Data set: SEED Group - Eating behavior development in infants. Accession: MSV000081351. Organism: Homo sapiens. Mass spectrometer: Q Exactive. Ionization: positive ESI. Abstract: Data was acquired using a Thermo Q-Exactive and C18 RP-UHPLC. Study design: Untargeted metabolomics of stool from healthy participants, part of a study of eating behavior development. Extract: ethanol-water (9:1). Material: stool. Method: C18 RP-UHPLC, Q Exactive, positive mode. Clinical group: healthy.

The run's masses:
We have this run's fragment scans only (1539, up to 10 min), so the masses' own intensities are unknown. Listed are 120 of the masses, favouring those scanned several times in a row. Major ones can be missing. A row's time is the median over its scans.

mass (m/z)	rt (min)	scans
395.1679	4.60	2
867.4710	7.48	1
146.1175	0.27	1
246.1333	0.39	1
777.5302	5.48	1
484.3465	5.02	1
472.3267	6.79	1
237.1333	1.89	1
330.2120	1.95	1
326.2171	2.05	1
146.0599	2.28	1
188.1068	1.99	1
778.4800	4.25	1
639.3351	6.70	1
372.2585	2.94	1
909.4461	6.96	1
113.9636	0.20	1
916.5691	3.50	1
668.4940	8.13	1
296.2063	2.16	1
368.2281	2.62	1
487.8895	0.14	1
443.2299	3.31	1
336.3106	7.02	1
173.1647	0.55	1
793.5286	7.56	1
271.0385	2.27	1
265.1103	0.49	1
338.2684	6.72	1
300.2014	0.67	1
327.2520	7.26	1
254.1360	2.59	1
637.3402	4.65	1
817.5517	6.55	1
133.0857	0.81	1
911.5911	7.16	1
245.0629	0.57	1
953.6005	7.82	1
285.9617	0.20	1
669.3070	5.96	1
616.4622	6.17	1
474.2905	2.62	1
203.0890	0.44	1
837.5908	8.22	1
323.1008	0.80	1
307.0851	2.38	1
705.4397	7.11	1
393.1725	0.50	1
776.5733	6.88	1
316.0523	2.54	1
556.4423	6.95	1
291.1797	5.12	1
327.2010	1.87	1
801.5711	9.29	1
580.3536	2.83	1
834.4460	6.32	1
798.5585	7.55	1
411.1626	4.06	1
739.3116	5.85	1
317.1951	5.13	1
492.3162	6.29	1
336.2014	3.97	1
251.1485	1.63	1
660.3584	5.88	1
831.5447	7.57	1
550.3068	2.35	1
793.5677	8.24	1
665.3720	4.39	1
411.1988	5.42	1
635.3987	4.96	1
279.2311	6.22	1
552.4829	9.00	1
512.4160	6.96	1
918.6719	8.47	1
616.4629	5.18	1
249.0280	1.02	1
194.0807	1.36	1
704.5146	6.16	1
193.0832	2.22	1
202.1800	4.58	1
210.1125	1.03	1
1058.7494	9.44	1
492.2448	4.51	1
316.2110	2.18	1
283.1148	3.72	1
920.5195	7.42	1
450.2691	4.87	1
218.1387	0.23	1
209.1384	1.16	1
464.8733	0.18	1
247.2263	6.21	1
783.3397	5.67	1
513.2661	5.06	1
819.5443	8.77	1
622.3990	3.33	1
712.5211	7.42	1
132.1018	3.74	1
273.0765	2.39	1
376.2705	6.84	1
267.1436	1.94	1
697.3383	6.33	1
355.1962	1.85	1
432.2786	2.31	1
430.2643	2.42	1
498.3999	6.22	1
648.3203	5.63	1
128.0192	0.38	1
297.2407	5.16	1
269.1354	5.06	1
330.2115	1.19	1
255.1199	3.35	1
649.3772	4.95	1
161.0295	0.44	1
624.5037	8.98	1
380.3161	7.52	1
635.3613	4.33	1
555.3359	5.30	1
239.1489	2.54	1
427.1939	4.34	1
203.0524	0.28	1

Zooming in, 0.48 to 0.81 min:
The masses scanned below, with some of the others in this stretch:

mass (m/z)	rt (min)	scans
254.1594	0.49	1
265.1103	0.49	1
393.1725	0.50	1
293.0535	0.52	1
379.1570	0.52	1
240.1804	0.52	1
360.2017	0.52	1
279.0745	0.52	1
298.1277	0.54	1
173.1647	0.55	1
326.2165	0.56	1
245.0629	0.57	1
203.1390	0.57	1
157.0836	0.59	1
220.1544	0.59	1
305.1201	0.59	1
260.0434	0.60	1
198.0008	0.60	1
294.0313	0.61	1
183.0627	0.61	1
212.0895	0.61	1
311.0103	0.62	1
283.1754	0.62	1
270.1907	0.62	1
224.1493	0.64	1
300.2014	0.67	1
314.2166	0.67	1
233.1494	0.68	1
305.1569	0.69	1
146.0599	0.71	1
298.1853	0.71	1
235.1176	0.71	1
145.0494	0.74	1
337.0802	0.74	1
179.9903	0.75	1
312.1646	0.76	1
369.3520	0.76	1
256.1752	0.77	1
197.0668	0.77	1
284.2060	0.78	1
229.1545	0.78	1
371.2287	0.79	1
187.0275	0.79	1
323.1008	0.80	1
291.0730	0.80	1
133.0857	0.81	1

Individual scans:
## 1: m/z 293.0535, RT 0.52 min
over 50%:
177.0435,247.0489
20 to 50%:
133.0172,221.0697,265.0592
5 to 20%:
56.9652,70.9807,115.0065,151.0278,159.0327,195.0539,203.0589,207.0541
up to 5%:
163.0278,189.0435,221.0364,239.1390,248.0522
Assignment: Reads as calcium adduct ion (CaC9H17O8+). Estimated probability 0.74.

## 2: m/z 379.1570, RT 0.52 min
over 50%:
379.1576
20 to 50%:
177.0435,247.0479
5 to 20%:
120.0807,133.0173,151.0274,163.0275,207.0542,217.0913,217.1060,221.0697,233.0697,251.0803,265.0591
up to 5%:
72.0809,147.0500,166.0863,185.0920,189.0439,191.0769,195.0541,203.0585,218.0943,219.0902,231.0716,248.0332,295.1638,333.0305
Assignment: Mass differences fit C6H10O5 to 217.1060. Fragments with one fitting formula: 120.0807 C8H10N+, 72.0809 C4H10N+.

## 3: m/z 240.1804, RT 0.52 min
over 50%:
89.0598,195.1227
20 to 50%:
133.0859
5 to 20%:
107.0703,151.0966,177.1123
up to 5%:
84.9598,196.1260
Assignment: Likely 3,6,9,12-Tetraoxatetradecan-1-ol, CCOCCOCCOCCOCCO (C10H22O5, [M+NH4]+). Estimated probability 0.73. Likely class: Organooxygen compounds.
Fragment ions: 89.0598 C4H9O2+ | 107.0703 C4H11O3+ from *OCCOCCO | 151.0966 C6H15O4+ from *OCCOCCOCCO | 177.1123 C8H17O4+ | 195.1227 C8H19O5+ (C2H7N lost)
Chance of each structure for C10H22O5 [M+NH4]+: 3,6,9,12-Tetraoxatetradecan-1-ol, CCOCCOCCOCCOCCO 73% | something else 27%

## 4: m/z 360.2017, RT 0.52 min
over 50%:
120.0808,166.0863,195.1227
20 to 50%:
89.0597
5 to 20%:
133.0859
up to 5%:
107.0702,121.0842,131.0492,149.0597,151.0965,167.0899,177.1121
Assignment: Formula candidates: C17H30NO7+ 0.78. Assuming C17H30NO7+: peaks explained: 195.1227 C8H19O5+, 177.1121 C8H17O4+, 166.0863 C9H12NO2+, 89.0597 C4H9O2+.

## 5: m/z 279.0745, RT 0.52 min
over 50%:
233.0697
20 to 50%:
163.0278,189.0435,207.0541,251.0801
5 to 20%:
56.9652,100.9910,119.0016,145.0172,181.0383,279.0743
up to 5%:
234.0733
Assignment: Likely metal adduct ion. Estimated probability 0.60.

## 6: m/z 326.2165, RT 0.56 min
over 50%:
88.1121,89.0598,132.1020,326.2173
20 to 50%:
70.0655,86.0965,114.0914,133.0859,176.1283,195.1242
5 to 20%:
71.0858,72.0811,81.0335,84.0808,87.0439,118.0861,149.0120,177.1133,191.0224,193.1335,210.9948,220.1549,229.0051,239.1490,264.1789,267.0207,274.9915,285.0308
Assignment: Best ion formula, uncertain: C14H32NO7+. This ion alone may not settle the call. Estimated probability 0.75.
Fragment ions: 70.0655 C4H8N+ | 71.0858 C5H11+ | 72.0811 C4H10N+ | 81.0335 C5H5O+ | 84.0808 C5H10N+ | 86.0965 C5H12N+ | 87.0439 C4H7O2+ | 88.1121 C5H14N+ | 89.0598 C4H9O2+ | 114.0914 C6H12NO+ | 118.0861 C5H12NO2+ | 132.1020 C6H14NO2+ | 176.1283 C8H18NO3+ | 195.1242 C11H17NO2+• | 220.1549 C10H22NO4+ | 239.1490 C10H23O6+ (C4H9NO lost) | 326.2173 C14H32NO7+ precursor

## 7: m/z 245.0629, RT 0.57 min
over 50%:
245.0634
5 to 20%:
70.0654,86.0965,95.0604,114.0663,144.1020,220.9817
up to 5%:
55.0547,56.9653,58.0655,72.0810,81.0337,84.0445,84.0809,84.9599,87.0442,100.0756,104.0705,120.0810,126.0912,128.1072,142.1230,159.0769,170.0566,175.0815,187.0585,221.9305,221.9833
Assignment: Fragments with one fitting formula: 95.0604 C5H7N2+, 87.0442 C4H7O2+, 84.0445 C4H6NO+, 81.0337 C5H5O+, 70.0654 C4H8N+, 55.0547 C4H7+. Commonly read as 84.0445 (glutamate or glutamine fragment), 70.0654 (proline immonium), though other structures fit.

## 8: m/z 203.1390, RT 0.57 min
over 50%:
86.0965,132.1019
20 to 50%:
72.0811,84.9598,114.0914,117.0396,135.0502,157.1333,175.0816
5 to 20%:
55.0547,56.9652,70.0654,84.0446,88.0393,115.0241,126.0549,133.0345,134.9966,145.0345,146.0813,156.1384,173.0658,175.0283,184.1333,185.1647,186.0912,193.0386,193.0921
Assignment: Likely formula C9H18N2O3 ([M+H]+, ion C9H19N2O3+). Estimated probability 0.86. Likely class: Carboxylic acids and derivatives.
Fragment ions: 55.0547 C4H7+ | 70.0654 C4H8N+ | 72.0811 C4H10N+ | 84.0446 C4H6NO+ | 86.0965 C5H12N+ | 88.0393 C3H6NO2+ | 114.0914 C6H12NO+ (C3H7NO2 lost) | 126.0549 C6H8NO2+ | 132.1019 C6H14NO2+ (C3H5NO lost) | 146.0813 C6H12NO3+ (C3H7N lost) | 157.1333 C8H17N2O+ (CH2O2 lost)
Chance of each structure for C9H18N2O3 [M+H]+: Ala-Ile, CCC(C)C(NC(=O)C(C)N)C(=O)O 43% | Ala-Leu, CC(C)CC(NC(=O)C(C)N)C(=O)O 11% | something else 46%

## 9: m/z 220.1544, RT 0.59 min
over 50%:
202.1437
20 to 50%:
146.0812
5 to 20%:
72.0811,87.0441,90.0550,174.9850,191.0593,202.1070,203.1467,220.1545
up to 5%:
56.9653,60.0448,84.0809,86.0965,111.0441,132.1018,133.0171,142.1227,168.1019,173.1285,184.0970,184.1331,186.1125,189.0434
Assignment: Composition C10H22NO4+; not identified further. Estimated probability 1.00.
Fragment ions: 60.0448 C2H6NO+ | 72.0811 C4H10N+ | 84.0809 C5H10N+ | 86.0965 C5H12N+ | 87.0441 C4H7O2+ | 90.0550 C3H8NO2+ | 146.0812 C6H12NO3+ (C4H10O lost) | 184.1331 C10H18NO2+ (2 H2O lost) | 186.1125 C9H16NO3+ | 202.1437 C10H20NO3+ (H2O lost) | 220.1545 C10H22NO4+ precursor

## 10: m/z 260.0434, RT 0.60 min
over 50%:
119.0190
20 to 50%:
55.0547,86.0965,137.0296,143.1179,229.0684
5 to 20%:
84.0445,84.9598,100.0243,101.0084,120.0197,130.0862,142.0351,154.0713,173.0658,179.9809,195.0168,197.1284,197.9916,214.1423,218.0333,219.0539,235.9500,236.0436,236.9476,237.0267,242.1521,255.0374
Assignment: Mass differences fit C2H2O to 218.0333. Fragments with one fitting formula: 84.0445 C4H6NO+, 55.0547 C4H7+.

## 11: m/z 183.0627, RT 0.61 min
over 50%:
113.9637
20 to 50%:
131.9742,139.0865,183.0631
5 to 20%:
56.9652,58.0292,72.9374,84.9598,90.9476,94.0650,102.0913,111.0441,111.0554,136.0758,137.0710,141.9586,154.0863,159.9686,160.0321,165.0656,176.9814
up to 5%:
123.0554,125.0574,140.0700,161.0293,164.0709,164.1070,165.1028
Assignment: Fragments with one fitting formula: 111.0554 C5H7N2O+, 58.0292 C2H4NO+.

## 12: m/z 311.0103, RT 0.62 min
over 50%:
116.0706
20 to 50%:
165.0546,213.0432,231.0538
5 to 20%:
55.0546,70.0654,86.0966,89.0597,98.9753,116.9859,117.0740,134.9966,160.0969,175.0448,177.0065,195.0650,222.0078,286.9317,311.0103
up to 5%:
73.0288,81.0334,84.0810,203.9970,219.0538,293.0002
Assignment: Mass differences fit SO3 to 231.0538. Fragments with one fitting formula: 89.0597 C4H9O2+, 86.0966 C5H12N+, 70.0654 C4H8N+, 55.0546 C4H7+. Commonly read as 70.0654 (proline immonium), though other structures fit.

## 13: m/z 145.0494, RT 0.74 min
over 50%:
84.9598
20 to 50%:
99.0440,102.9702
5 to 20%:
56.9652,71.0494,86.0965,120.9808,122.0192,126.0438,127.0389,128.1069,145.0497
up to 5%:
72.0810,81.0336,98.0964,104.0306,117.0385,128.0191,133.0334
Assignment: Mass differences fit CH2O2 to 99.0440, C2H2O3 to 71.0494. Fragments with one fitting formula: 71.0494 C4H7O+.

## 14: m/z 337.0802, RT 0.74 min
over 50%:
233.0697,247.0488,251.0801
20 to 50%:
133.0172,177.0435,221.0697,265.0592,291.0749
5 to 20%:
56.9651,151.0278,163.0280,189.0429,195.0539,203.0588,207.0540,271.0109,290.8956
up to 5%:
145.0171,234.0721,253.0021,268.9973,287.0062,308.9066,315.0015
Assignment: Likely metal adduct ion. Estimated probability 0.57.

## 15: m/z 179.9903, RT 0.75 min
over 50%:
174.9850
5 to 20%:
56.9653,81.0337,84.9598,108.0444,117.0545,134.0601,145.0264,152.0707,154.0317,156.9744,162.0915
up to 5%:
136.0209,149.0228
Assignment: Likely inorganic or metal-containing ion. This scan alone may not settle the call. Estimated probability 0.78.

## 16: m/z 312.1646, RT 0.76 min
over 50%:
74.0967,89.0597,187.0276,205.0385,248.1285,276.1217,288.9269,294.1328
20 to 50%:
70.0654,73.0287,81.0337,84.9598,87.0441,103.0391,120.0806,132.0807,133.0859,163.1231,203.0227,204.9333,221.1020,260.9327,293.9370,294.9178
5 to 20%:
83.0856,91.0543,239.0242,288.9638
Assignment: Best ion formula, uncertain: C12H26NO8+. The call may need more than this one scan. Estimated probability 0.75.
Fragment ions: 73.0287 C3H5O2+ | 81.0337 C5H5O+ | 83.0856 C6H11+ | 87.0441 C4H7O2+ | 89.0597 C4H9O2+ | 91.0543 C7H7+ | 103.0391 C4H7O3+ | 221.1020 C9H17O6+ (C3H9NO2 lost)

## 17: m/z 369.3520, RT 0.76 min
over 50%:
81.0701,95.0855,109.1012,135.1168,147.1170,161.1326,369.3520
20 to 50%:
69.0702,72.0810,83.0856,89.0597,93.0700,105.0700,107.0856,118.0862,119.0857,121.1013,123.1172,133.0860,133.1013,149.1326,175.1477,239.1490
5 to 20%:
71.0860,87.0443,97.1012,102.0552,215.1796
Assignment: [M+H-2H2O]+ of C27H48O2; a weak lead is 5-beta-cholestan-3-beta,6-beta-diol, CC(C)CCCC(C)C1CCC2C3CC(O)C4CC(O)CCC4(C)C3CCC12C or something close to it. Estimated probability 0.66. Likely class: Steroids and steroid derivatives.
Fragment ions: 69.0702 C5H9+ | 71.0860 C5H11+ | 81.0701 C6H9+ | 83.0856 C6H11+ | 93.0700 C7H9+ | 95.0855 C7H11+ | 97.1012 C7H13+ | 105.0700 C8H9+ | 107.0856 C8H11+ | 109.1012 C8H13+ | 119.0857 C9H11+ | 121.1013 C9H13+ | 123.1172 C9H15+ | 135.1168 C10H15+ | 147.1170 C11H15+ | 149.1326 C11H17+ | 161.1326 C12H17+ | 175.1477 C13H19+ | 215.1796 C16H23+ | 369.3520 C27H45+ precursor

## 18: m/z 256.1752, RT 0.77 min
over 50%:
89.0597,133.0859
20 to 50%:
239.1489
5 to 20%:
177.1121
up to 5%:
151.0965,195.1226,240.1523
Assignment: [M+NH4]+ of C10H22O6; probably pentaethylene glycol, OCCOCCOCCOCCOCCO or a near isomer. Estimated probability 0.75. Likely class: Organooxygen compounds.
Fragment ions: 89.0597 C4H9O2+ | 151.0965 C6H15O4+ | 177.1121 C8H17O4+ | 239.1489 C10H23O6+ (NH3 lost)
Chance of each structure for C10H22O6 [M+NH4]+: pentaethylene glycol, OCCOCCOCCOCCOCCO 46% | something else 54%

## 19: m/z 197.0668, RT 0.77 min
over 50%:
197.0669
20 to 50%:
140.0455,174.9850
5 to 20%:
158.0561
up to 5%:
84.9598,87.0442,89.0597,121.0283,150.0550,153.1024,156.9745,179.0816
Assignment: Tentatively 1,7-dimethyluric acid, Cn1c(=O)[nH]c2[nH]c(=O)n(C)c2c1=O (C7H8N4O3, [M+H]+). Estimated probability 0.54. Likely class: Imidazopyrimidines.
Fragment ions: 87.0442 C4H7O2+ | 140.0455 C5H6N3O2+ (C2H3NO lost) | 158.0561 C5H8N3O3+ (C2HN lost) | 197.0669 C7H9N4O3+ precursor
Chance of each structure for C7H8N4O3 [M+H]+: 1,7-dimethyluric acid, Cn1c(=O)[nH]c2[nH]c(=O)n(C)c2c1=O 54% | 1,9-dimethyluric acid, Cn1c(=O)[nH]c2c([nH]c(=O)n2C)c1=O 4% | 1,3-dimethyluric acid, Cn1c(=O)c2[nH]c(=O)[nH]c2n(C)c1=O 3% | something else 39%

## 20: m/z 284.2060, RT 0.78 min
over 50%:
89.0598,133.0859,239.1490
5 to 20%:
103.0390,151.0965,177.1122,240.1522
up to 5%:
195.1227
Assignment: Tentatively 3,6,9,12,15-Pentaoxaheptadecan-1-ol, CCOCCOCCOCCOCCOCCO (C12H26O6, [M+NH4]+). Estimated probability 0.55. Likely class: Organooxygen compounds.
Fragment ions: 89.0598 C4H9O2+ | 103.0390 C4H7O3+ | 151.0965 C6H15O4+ | 195.1227 C8H19O5+ (C4H11NO lost) | 239.1490 C10H23O6+ (C2H7N lost)
Chance of each structure for C12H26O6 [M+NH4]+: 3,6,9,12,15-Pentaoxaheptadecan-1-ol, CCOCCOCCOCCOCCOCCO 55% | something else 45%

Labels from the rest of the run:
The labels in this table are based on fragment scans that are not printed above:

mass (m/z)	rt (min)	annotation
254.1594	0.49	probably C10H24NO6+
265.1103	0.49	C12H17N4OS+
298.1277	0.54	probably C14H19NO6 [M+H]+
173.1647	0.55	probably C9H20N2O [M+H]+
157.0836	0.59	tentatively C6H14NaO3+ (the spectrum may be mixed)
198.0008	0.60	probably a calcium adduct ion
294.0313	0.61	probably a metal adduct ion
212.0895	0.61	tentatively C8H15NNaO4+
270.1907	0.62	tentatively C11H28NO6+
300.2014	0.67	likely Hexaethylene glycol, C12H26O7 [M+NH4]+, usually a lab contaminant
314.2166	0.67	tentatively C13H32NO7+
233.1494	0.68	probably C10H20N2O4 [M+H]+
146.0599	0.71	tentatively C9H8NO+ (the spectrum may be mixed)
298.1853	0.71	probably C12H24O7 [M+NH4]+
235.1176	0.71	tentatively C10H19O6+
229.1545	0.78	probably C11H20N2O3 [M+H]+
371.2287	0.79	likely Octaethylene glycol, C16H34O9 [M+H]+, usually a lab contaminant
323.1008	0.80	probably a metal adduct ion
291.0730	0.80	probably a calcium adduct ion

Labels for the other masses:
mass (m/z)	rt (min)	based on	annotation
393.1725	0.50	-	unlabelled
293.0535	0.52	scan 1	probably a calcium adduct ion
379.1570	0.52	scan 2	unlabelled
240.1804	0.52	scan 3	likely 3,6,9,12-Tetraoxatetradecan-1-ol, C10H22O5 [M+NH4]+, usually a lab contaminant
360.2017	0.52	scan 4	unlabelled
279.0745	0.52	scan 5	probably a metal adduct ion
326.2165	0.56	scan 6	tentatively C14H32NO7+
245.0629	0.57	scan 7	unlabelled
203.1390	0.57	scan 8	probably C9H18N2O3 [M+H]+
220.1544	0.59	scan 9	C10H22NO4+
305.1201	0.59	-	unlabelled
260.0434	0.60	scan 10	unlabelled
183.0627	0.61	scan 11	unlabelled
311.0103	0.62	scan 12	unlabelled
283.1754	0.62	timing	probably [M+H]+ of the molecule that gives 300.2014 (likely Hexaethylene glycol), usually a lab contaminant
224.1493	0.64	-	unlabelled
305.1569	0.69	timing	probably [M+Na]+ of the molecule that gives 300.2014 (likely Hexaethylene glycol), usually a lab contaminant
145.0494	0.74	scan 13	unlabelled
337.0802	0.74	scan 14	probably a metal adduct ion
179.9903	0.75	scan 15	probably an inorganic or metal-containing ion
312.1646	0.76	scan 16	tentatively C12H26NO8+
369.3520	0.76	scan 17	tentatively 5-beta-cholestan-3-beta,6-beta-diol or an isomer, C27H48O2 [M+H-2H2O]+
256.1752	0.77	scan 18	likely pentaethylene glycol or an isomer, C10H22O6 [M+NH4]+, usually a lab contaminant
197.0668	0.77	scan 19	tentatively 1,7-dimethyluric acid, C7H8N4O3 [M+H]+
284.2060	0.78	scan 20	tentatively 3,6,9,12,15-Pentaoxaheptadecan-1-ol, C12H26O6 [M+NH4]+, usually a lab contaminant
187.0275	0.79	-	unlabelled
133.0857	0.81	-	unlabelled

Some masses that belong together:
- At 0.67 min, 3 masses probably come from one molecule, likely Hexaethylene glycol (C12H26O7), usually a lab contaminant: 300.2014 [M+NH4]+, 283.1754 [M+H]+ and 305.1569 [M+Na]+.